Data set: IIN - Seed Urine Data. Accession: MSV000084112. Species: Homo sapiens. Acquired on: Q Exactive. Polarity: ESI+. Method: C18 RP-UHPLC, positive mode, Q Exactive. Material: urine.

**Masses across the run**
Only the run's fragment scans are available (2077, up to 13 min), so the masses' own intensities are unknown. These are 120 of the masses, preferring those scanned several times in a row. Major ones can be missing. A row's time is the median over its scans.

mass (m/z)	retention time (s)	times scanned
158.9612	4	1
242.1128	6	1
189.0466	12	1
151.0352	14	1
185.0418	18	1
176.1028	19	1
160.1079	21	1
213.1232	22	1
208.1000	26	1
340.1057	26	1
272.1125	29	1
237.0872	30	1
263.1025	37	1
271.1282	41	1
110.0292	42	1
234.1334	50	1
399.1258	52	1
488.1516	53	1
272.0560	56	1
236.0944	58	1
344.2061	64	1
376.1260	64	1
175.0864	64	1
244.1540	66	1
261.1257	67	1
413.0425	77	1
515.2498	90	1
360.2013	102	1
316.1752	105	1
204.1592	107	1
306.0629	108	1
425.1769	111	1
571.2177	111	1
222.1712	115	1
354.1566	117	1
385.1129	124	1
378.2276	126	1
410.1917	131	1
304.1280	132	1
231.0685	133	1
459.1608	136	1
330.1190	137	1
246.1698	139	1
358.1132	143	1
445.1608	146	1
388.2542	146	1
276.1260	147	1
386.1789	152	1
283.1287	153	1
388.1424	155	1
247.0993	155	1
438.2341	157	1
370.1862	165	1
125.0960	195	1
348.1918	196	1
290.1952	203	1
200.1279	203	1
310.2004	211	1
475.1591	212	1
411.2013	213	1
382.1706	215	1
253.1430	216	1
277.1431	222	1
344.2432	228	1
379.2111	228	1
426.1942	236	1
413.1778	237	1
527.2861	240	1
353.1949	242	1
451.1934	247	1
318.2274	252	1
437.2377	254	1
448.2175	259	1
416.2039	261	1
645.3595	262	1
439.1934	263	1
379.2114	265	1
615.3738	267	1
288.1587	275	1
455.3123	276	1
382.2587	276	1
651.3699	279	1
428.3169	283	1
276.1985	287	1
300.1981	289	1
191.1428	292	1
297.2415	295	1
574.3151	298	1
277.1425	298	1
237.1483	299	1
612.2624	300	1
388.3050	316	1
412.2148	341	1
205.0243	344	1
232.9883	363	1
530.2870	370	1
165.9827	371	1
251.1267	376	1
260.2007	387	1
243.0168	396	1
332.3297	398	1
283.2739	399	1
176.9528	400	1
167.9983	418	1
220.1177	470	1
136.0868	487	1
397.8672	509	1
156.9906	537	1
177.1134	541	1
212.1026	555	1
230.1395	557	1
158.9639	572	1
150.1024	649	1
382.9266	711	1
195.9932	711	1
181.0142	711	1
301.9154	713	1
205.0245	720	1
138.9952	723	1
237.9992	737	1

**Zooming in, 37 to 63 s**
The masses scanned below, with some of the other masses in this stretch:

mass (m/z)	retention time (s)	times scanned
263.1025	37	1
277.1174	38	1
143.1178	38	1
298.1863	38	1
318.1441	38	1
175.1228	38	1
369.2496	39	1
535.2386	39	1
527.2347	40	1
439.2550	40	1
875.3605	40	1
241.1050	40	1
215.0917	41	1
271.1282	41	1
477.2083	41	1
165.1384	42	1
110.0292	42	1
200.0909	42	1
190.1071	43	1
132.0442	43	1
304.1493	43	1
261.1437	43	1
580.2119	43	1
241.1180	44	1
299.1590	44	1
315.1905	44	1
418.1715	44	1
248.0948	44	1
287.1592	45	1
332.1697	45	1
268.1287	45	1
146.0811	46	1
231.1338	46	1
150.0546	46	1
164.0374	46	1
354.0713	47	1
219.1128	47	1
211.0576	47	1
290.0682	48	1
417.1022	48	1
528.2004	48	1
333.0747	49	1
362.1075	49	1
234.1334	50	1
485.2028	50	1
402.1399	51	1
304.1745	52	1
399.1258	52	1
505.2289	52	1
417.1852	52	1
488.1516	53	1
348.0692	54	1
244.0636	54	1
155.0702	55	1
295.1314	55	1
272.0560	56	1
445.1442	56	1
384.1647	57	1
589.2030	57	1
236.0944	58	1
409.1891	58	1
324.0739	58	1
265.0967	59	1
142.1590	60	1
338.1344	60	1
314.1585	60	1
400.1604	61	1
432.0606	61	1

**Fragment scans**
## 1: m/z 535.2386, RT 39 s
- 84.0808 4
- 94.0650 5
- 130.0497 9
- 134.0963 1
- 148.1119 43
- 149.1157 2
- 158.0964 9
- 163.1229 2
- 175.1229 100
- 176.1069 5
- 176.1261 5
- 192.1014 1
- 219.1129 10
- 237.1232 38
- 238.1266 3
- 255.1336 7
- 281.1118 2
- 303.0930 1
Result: Fragments with one fitting formula: 158.0964 C11H12N+, 148.1119 C10H14N+, 130.0497 C5H8NO3+. Formula: undetermined. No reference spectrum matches.

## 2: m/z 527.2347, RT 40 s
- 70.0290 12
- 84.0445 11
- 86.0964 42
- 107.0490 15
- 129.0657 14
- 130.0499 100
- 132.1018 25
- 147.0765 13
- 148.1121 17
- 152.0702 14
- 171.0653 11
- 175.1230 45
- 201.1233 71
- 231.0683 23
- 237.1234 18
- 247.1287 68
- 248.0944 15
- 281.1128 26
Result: Fragments with one fitting formula: 148.1121 C10H14N+, 132.1018 C6H14NO2+, 130.0499 C5H8NO3+, 107.0490 C7H7O+, 86.0964 C5H12N+. Possible markers: 86.0964 (leucine or isoleucine immonium). Tentative formulas, best first: C23H35N4O10+ 0.09. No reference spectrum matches.

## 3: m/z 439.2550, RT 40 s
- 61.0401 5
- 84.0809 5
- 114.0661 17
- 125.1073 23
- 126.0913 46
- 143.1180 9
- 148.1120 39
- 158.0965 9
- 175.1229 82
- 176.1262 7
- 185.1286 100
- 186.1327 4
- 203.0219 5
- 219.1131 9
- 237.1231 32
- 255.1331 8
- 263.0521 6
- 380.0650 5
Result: Fragments with one fitting formula: 148.1120 C10H14N+, 143.1180 C7H15N2O+, 126.0913 C7H12NO+, 125.1073 C7H13N2+, 114.0661 C4H8N3O+. Tentative formulas, best first: C21H35N4O6+ 0.18. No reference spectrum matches.

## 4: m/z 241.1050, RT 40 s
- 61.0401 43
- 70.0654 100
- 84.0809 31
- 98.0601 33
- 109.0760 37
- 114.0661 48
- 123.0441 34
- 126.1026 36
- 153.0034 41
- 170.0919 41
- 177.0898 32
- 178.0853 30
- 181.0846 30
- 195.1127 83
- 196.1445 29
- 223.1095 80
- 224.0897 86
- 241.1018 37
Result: Losses from the precursor: C2H4O2 to 181.0846, CH2O2 + H2O to 177.0898. Fragments with one fitting formula: 170.0919 C7H12N3O2+, 126.1026 C6H12N3+, 114.0661 C4H8N3O+, 109.0760 C6H9N2+, 70.0654 C4H8N+. Possible markers: 70.0654 (proline immonium). Formula: undetermined. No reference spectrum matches.

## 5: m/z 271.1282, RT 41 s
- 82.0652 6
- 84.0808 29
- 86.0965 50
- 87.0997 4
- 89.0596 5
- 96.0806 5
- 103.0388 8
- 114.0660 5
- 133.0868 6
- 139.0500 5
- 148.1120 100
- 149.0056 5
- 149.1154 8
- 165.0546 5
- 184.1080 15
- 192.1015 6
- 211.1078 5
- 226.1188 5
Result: Fragments with one fitting formula: 103.0388 C4H7O3+, 96.0806 C6H10N+, 86.0965 C5H12N+, 84.0808 C5H10N+, 82.0652 C5H8N+. Possible markers: 86.0965 (leucine or isoleucine immonium), 84.0808 (lysine or pipecolate immonium). Tentative formulas, best first: C12H19N2O5+ 0.82. The first would be C12H18N2O5 as [M+H]+. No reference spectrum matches.

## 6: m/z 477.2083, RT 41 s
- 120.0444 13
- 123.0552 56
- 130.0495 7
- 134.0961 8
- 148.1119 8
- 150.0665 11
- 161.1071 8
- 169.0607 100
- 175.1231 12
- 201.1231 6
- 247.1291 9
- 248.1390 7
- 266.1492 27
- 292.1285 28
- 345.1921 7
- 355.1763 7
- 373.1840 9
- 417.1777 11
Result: Fragments with one fitting formula: 169.0607 C7H9N2O3+, 161.1071 C10H13N2+, 148.1119 C10H14N+, 134.0961 C9H12N+, 123.0552 C6H7N2O+. Tentative formulas, best first: C21H29N6O7+ 0.08. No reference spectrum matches.

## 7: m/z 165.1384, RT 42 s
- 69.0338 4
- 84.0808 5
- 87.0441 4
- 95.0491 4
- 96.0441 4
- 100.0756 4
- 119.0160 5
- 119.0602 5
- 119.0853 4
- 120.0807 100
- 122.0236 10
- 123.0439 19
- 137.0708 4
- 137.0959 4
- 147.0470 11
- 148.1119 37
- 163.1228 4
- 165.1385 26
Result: Assigned ions: 148.1119 C10H14N+, 120.0807 C8H10N+, 84.0808 C5H10N+. The ion is C10H17N2+.

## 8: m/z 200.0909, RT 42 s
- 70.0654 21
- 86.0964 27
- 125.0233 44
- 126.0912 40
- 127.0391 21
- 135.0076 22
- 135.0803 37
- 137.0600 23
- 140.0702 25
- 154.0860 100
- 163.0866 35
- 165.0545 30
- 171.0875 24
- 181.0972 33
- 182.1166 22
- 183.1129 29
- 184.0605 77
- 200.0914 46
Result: The ion is C9H14NO4+.

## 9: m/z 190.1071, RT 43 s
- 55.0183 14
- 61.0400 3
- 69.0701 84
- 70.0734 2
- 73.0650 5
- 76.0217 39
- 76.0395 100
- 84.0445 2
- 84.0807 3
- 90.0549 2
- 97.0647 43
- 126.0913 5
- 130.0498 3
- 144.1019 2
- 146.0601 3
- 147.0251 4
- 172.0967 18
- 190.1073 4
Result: The ion is C8H16NO4+. Likely class: Carboxylic acids and derivatives.

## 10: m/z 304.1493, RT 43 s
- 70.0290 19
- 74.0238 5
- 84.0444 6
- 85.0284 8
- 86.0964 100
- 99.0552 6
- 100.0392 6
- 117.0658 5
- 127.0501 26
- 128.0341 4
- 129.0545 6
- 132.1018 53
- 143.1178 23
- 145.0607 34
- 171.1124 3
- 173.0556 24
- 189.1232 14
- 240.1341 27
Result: Likely formula C12H21N3O6 ([M+H]+, ion C12H22N3O6+). Likely class: Polypeptides.
Candidates for C12H21N3O6 [M+H]+, with the chance of each: Asp-Gly-Leu, CC(C)CC(NC(=O)CNC(=O)C(N)CC(=O)O)C(=O)O (0.16); Asp-Gly-Ile, CCC(C)C(NC(=O)CNC(=O)C(N)CC(=O)O)C(=O)O (0.09); something else (0.75)

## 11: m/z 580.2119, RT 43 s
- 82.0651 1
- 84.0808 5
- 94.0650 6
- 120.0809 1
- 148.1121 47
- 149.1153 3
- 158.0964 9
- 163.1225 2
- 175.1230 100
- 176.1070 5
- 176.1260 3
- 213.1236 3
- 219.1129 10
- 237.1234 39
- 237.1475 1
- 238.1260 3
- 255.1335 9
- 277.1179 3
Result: Fragments with one fitting formula: 158.0964 C11H12N+, 148.1121 C10H14N+, 94.0650 C6H8N+, 84.0808 C5H10N+. Formula: undetermined. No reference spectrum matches.

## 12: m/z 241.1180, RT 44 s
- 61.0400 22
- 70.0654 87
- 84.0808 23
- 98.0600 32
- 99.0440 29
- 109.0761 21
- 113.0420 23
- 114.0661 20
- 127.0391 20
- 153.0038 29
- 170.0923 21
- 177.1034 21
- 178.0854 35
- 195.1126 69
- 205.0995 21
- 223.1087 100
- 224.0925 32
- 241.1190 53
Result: Assigned ions: 223.1087 C11H15N2O3+, 70.0654 C4H8N+. Likely formula C11H16N2O4 ([M+H]+, ion C11H17N2O4+). Likely class: Carboxylic acids and derivatives.

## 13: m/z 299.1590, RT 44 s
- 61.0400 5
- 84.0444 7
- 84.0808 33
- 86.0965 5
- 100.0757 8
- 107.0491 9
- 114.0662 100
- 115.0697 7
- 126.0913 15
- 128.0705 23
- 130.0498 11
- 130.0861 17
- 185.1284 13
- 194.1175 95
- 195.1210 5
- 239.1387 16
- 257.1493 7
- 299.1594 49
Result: Losses from the precursor: C2H4O2 to 239.1387. Fragments with one fitting formula: 130.0861 C6H12NO2+, 128.0705 C6H10NO2+, 126.0913 C7H12NO+, 114.0662 C4H8N3O+, 84.0808 C5H10N+. Possible markers: 84.0808 (lysine or pipecolate immonium). Formula: undetermined. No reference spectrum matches.

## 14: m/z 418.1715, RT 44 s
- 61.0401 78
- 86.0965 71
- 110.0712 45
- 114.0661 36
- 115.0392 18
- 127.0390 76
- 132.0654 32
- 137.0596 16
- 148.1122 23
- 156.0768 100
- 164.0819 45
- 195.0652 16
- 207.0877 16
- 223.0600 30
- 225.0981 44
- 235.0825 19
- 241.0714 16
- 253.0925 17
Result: Likely formula C19H23N5O6 ([M+H]+, ion C19H24N5O6+). Likely class: Polypeptides.
Candidates for C19H23N5O6 [M+H]+, with the chance of each: NC(CC(=O)O)C(=O)NC(Cc1cnc[nH]1)C(=O)NC(Cc1ccccc1)C(=O)O (0.43); NC(CC(=O)O)C(=O)NC(Cc1ccccc1)C(=O)NC(Cc1cnc[nH]1)C(=O)O (0.03); something else (0.54)

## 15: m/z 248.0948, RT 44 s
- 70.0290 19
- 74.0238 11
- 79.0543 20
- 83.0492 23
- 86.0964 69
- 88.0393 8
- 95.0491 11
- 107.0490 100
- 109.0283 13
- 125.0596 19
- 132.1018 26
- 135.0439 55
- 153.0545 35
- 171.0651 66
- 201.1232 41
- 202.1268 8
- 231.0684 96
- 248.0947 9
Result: Assigned product ions: 231.0684 C10H15O4S+, 171.0651 C8H11O4+, 107.0490 C7H7O+. The ion is C10H18NO4S+.

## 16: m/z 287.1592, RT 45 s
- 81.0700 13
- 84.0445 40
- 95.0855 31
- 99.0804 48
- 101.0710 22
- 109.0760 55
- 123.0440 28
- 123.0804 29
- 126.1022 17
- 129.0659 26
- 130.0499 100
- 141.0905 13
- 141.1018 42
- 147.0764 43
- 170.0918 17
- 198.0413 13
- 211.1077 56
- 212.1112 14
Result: Likely formula C13H22N2O5 ([M+H]+, ion C13H23N2O5+). Likely class: Carboxylic acids and derivatives.

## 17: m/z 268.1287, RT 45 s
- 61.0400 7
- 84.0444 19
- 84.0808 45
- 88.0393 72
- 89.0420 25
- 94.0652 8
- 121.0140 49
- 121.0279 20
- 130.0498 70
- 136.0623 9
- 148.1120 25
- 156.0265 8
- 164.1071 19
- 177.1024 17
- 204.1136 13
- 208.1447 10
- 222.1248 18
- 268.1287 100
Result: Losses from the precursor: CH2O2 + H2O to 204.1136. Likely formula C12H17N3O4 ([M+H]+, ion C12H18N3O4+). Likely class: Carboxylic acids and derivatives.
Candidates for C12H17N3O4 [M+H]+, with the chance of each: Agaritine, NC(CCC(=O)NNc1ccc(CO)cc1)C(=O)O (0.38); something else (0.62)

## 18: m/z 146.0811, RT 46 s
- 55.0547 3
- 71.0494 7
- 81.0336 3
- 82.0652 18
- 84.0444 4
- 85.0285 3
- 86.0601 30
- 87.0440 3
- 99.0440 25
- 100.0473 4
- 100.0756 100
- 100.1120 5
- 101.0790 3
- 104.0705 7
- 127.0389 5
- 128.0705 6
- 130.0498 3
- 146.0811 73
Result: Peaks explained: 130.0498 C5H8NO3+, 128.0705 C6H10NO2+, 104.0705 C4H10NO2+, 100.0756 C5H10NO+, 86.0601 C4H8NO+, 82.0652 C5H8N+. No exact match. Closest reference: 3-hydroxybutyroyl 5-aminovaleric acid, CC(O)CC(=O)NCCCCC(=O)O ([M+H]+ 204.1230), shifted by -58.0419 (-C3H6O). Ion C6H12NO3+, neutral C6H11NO3. Treat the relationship as a lead only.

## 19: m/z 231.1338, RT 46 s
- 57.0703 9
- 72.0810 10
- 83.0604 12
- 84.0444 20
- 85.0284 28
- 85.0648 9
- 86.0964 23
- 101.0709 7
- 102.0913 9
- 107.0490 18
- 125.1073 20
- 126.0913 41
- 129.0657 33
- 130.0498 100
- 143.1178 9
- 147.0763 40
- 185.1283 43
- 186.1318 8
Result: Likely formula C10H18N2O4 ([M+H]+, ion C10H19N2O4+). Likely class: Carboxylic acids and derivatives.
Candidates for C10H18N2O4 [M+H]+, with the chance of each: valerylglutamine, CCCCC(=O)NC(CCC(N)=O)C(=O)O (0.21); isovalerylglutamine, CC(C)CC(=O)NC(CCC(N)=O)C(=O)O (0.06); something else (0.73)

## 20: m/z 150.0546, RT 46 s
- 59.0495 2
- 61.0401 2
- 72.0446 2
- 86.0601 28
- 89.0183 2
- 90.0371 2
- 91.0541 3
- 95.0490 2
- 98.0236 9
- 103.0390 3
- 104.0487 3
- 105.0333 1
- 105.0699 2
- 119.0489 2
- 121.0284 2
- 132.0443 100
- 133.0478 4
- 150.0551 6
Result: The ion is C8H8NO2+.

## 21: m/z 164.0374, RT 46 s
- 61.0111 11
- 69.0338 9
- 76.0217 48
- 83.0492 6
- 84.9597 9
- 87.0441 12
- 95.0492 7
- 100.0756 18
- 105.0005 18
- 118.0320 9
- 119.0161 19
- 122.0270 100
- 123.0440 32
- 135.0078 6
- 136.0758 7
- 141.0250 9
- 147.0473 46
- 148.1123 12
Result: Likely formula C5H9NO3S ([M+H]+, ion C5H10NO3S+).
Candidates for C5H9NO3S [M+H]+, with the chance of each: N-acetyl-l-cysteine, CC(=O)NC(CS)C(=O)O (0.31); S-Acetyl-Cysteine, CC(=O)SCC(N)C(=O)O (0.07); something else (0.62)

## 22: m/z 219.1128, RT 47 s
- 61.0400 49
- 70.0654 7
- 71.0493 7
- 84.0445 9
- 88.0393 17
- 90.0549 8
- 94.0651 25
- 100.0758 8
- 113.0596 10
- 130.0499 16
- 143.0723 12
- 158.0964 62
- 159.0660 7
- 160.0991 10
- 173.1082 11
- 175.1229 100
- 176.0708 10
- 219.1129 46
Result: Assigned product ions: 175.1229 C11H15N2+, 158.0964 C11H12N+. The ion is C12H15N2O2+.

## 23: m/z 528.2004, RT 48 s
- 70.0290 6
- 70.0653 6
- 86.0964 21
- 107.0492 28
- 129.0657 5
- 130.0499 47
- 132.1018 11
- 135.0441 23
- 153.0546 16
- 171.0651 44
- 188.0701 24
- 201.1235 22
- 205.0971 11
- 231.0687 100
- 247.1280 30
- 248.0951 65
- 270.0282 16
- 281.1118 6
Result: Fragments with one fitting formula: 153.0546 C8H9O3+, 132.1018 C6H14NO2+, 130.0499 C5H8NO3+, 107.0492 C7H7O+, 86.0964 C5H12N+. Possible markers: 86.0964 (leucine or isoleucine immonium). Tentative formulas, best first: C23H34N3O9S+ 0.21. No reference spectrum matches.

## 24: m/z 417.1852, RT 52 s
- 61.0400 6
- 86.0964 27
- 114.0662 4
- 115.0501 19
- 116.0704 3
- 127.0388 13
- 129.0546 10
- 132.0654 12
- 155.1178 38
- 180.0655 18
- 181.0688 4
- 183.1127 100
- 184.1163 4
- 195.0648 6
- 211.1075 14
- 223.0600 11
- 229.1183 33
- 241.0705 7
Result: Fragments with one fitting formula: 155.1178 C8H15N2O+, 132.0654 C5H10NO3+, 127.0388 C6H7O3+, 115.0501 C4H7N2O2+, 86.0964 C5H12N+. Possible markers: 86.0964 (leucine or isoleucine immonium). Tentative formulas, best first: C18H29N2O9+ 0.24. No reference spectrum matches.

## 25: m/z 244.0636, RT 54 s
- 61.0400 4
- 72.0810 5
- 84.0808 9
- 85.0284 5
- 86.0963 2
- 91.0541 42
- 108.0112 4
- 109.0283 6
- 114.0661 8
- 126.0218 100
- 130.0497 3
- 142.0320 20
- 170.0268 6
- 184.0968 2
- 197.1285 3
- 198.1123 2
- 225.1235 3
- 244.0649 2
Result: Tentatively phenylacetyltaurine, O=C(Cc1ccccc1)NCCS(=O)(=O)O (C10H13NO4S, [M+H]+).
Candidates for C10H13NO4S [M+H]+, with the chance of each: phenylacetyltaurine, O=C(Cc1ccccc1)NCCS(=O)(=O)O (0.55); something else (0.45)

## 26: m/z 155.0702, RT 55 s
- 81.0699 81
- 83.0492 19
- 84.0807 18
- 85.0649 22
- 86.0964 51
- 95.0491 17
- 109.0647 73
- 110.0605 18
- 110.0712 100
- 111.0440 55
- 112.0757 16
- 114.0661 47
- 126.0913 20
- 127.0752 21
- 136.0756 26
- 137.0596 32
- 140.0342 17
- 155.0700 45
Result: Losses from the precursor: H2O to 137.0596, CO to 127.0752, CH2O2 to 109.0647, C2H2O3 to 81.0699. Fragments with one fitting formula: 114.0661 C4H8N3O+, 111.0440 C6H7O2+, 110.0712 C5H8N3+, 109.0647 C7H9O+, 81.0699 C6H9+. Possible markers: 110.0712 (histidine immonium). Formula: undetermined. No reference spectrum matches.

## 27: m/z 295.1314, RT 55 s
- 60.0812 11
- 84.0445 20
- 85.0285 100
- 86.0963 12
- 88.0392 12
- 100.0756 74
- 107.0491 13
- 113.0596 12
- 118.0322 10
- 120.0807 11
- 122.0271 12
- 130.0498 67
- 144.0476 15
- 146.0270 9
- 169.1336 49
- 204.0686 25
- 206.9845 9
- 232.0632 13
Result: Losses from the precursor: C3H9NO2 to 204.0686. Fragments with one fitting formula: 169.1336 C9H17N2O+, 130.0498 C5H8NO3+, 100.0756 C5H10NO+, 85.0285 C4H5O2+, 84.0445 C4H6NO+. Possible markers: 85.0285 (the acylcarnitine marker), 84.0445 (glutamate or glutamine fragment). Tentative formulas, best first: C11H23N2O5S+ 0.37. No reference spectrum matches.

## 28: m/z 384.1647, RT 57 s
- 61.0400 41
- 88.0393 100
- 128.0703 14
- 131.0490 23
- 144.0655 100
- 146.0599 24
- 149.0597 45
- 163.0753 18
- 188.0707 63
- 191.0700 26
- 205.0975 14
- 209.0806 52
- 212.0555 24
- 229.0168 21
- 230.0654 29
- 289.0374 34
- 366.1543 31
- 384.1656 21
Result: Losses from the precursor: H2O to 366.1543. Tentative composition C18H26NO8+.

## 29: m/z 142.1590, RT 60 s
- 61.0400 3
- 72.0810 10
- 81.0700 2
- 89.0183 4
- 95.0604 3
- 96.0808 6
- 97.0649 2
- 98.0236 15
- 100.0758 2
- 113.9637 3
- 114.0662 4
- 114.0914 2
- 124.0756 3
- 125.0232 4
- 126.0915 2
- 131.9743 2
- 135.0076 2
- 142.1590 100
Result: The ion is C9H20N+.

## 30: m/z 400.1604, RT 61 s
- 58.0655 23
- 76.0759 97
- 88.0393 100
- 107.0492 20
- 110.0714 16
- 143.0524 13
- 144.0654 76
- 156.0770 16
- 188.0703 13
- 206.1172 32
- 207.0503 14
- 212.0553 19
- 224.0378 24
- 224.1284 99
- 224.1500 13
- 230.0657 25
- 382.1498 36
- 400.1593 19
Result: Losses from the precursor: H2O to 382.1498, C6H8O6 to 224.1284. Tentative composition C18H26NO9+.

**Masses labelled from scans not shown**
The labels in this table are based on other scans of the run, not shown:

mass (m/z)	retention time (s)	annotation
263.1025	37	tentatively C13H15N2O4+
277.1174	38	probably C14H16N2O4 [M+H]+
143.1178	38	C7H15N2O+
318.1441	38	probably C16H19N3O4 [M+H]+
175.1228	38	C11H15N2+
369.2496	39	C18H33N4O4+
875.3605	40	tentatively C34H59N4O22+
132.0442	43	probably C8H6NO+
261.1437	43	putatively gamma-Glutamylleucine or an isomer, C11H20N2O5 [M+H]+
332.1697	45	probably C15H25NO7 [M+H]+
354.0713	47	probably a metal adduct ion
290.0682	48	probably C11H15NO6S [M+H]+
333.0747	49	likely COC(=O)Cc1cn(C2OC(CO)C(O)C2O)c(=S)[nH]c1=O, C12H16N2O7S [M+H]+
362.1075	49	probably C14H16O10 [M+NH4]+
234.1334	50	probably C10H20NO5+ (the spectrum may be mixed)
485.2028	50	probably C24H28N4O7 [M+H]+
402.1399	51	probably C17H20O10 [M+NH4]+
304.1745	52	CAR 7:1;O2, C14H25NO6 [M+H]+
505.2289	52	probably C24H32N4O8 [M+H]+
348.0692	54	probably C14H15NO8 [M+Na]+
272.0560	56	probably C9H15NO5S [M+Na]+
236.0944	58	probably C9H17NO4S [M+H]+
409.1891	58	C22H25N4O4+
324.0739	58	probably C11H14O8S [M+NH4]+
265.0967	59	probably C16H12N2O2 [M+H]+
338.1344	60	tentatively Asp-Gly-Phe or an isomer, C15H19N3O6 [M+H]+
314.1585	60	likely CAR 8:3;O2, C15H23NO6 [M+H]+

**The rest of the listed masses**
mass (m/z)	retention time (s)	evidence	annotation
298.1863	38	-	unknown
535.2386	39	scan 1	unknown
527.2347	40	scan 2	unknown
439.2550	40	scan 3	unknown
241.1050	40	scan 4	unknown
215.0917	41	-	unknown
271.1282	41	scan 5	unknown
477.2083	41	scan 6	unknown
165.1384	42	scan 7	C10H17N2+
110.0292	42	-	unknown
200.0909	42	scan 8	C9H14NO4+
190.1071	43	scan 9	C8H16NO4+
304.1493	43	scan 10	probably C12H21N3O6 [M+H]+
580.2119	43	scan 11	unknown
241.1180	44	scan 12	probably C11H16N2O4 [M+H]+
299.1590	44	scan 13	unknown
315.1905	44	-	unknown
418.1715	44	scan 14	probably C19H23N5O6 [M+H]+
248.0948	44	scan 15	C10H18NO4S+
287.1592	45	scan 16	probably C13H22N2O5 [M+H]+
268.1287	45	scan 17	probably C12H17N3O4 [M+H]+
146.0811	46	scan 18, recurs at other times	probably C6H11NO3 [M+H]+ (perhaps background, or a peak's tail)
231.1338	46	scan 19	probably C10H18N2O4 [M+H]+
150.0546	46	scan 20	C8H8NO2+
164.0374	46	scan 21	probably C5H9NO3S [M+H]+
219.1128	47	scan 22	C12H15N2O2+
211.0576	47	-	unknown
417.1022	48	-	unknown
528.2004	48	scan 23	unknown
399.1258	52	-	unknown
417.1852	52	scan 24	unknown
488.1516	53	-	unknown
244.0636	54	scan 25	tentatively phenylacetyltaurine, C10H13NO4S [M+H]+
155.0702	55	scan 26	unknown
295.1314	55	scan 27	unknown
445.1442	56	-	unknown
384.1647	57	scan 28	tentatively C18H26NO8+
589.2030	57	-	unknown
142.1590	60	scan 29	probably C9H20N+
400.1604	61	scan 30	tentatively C18H26NO9+
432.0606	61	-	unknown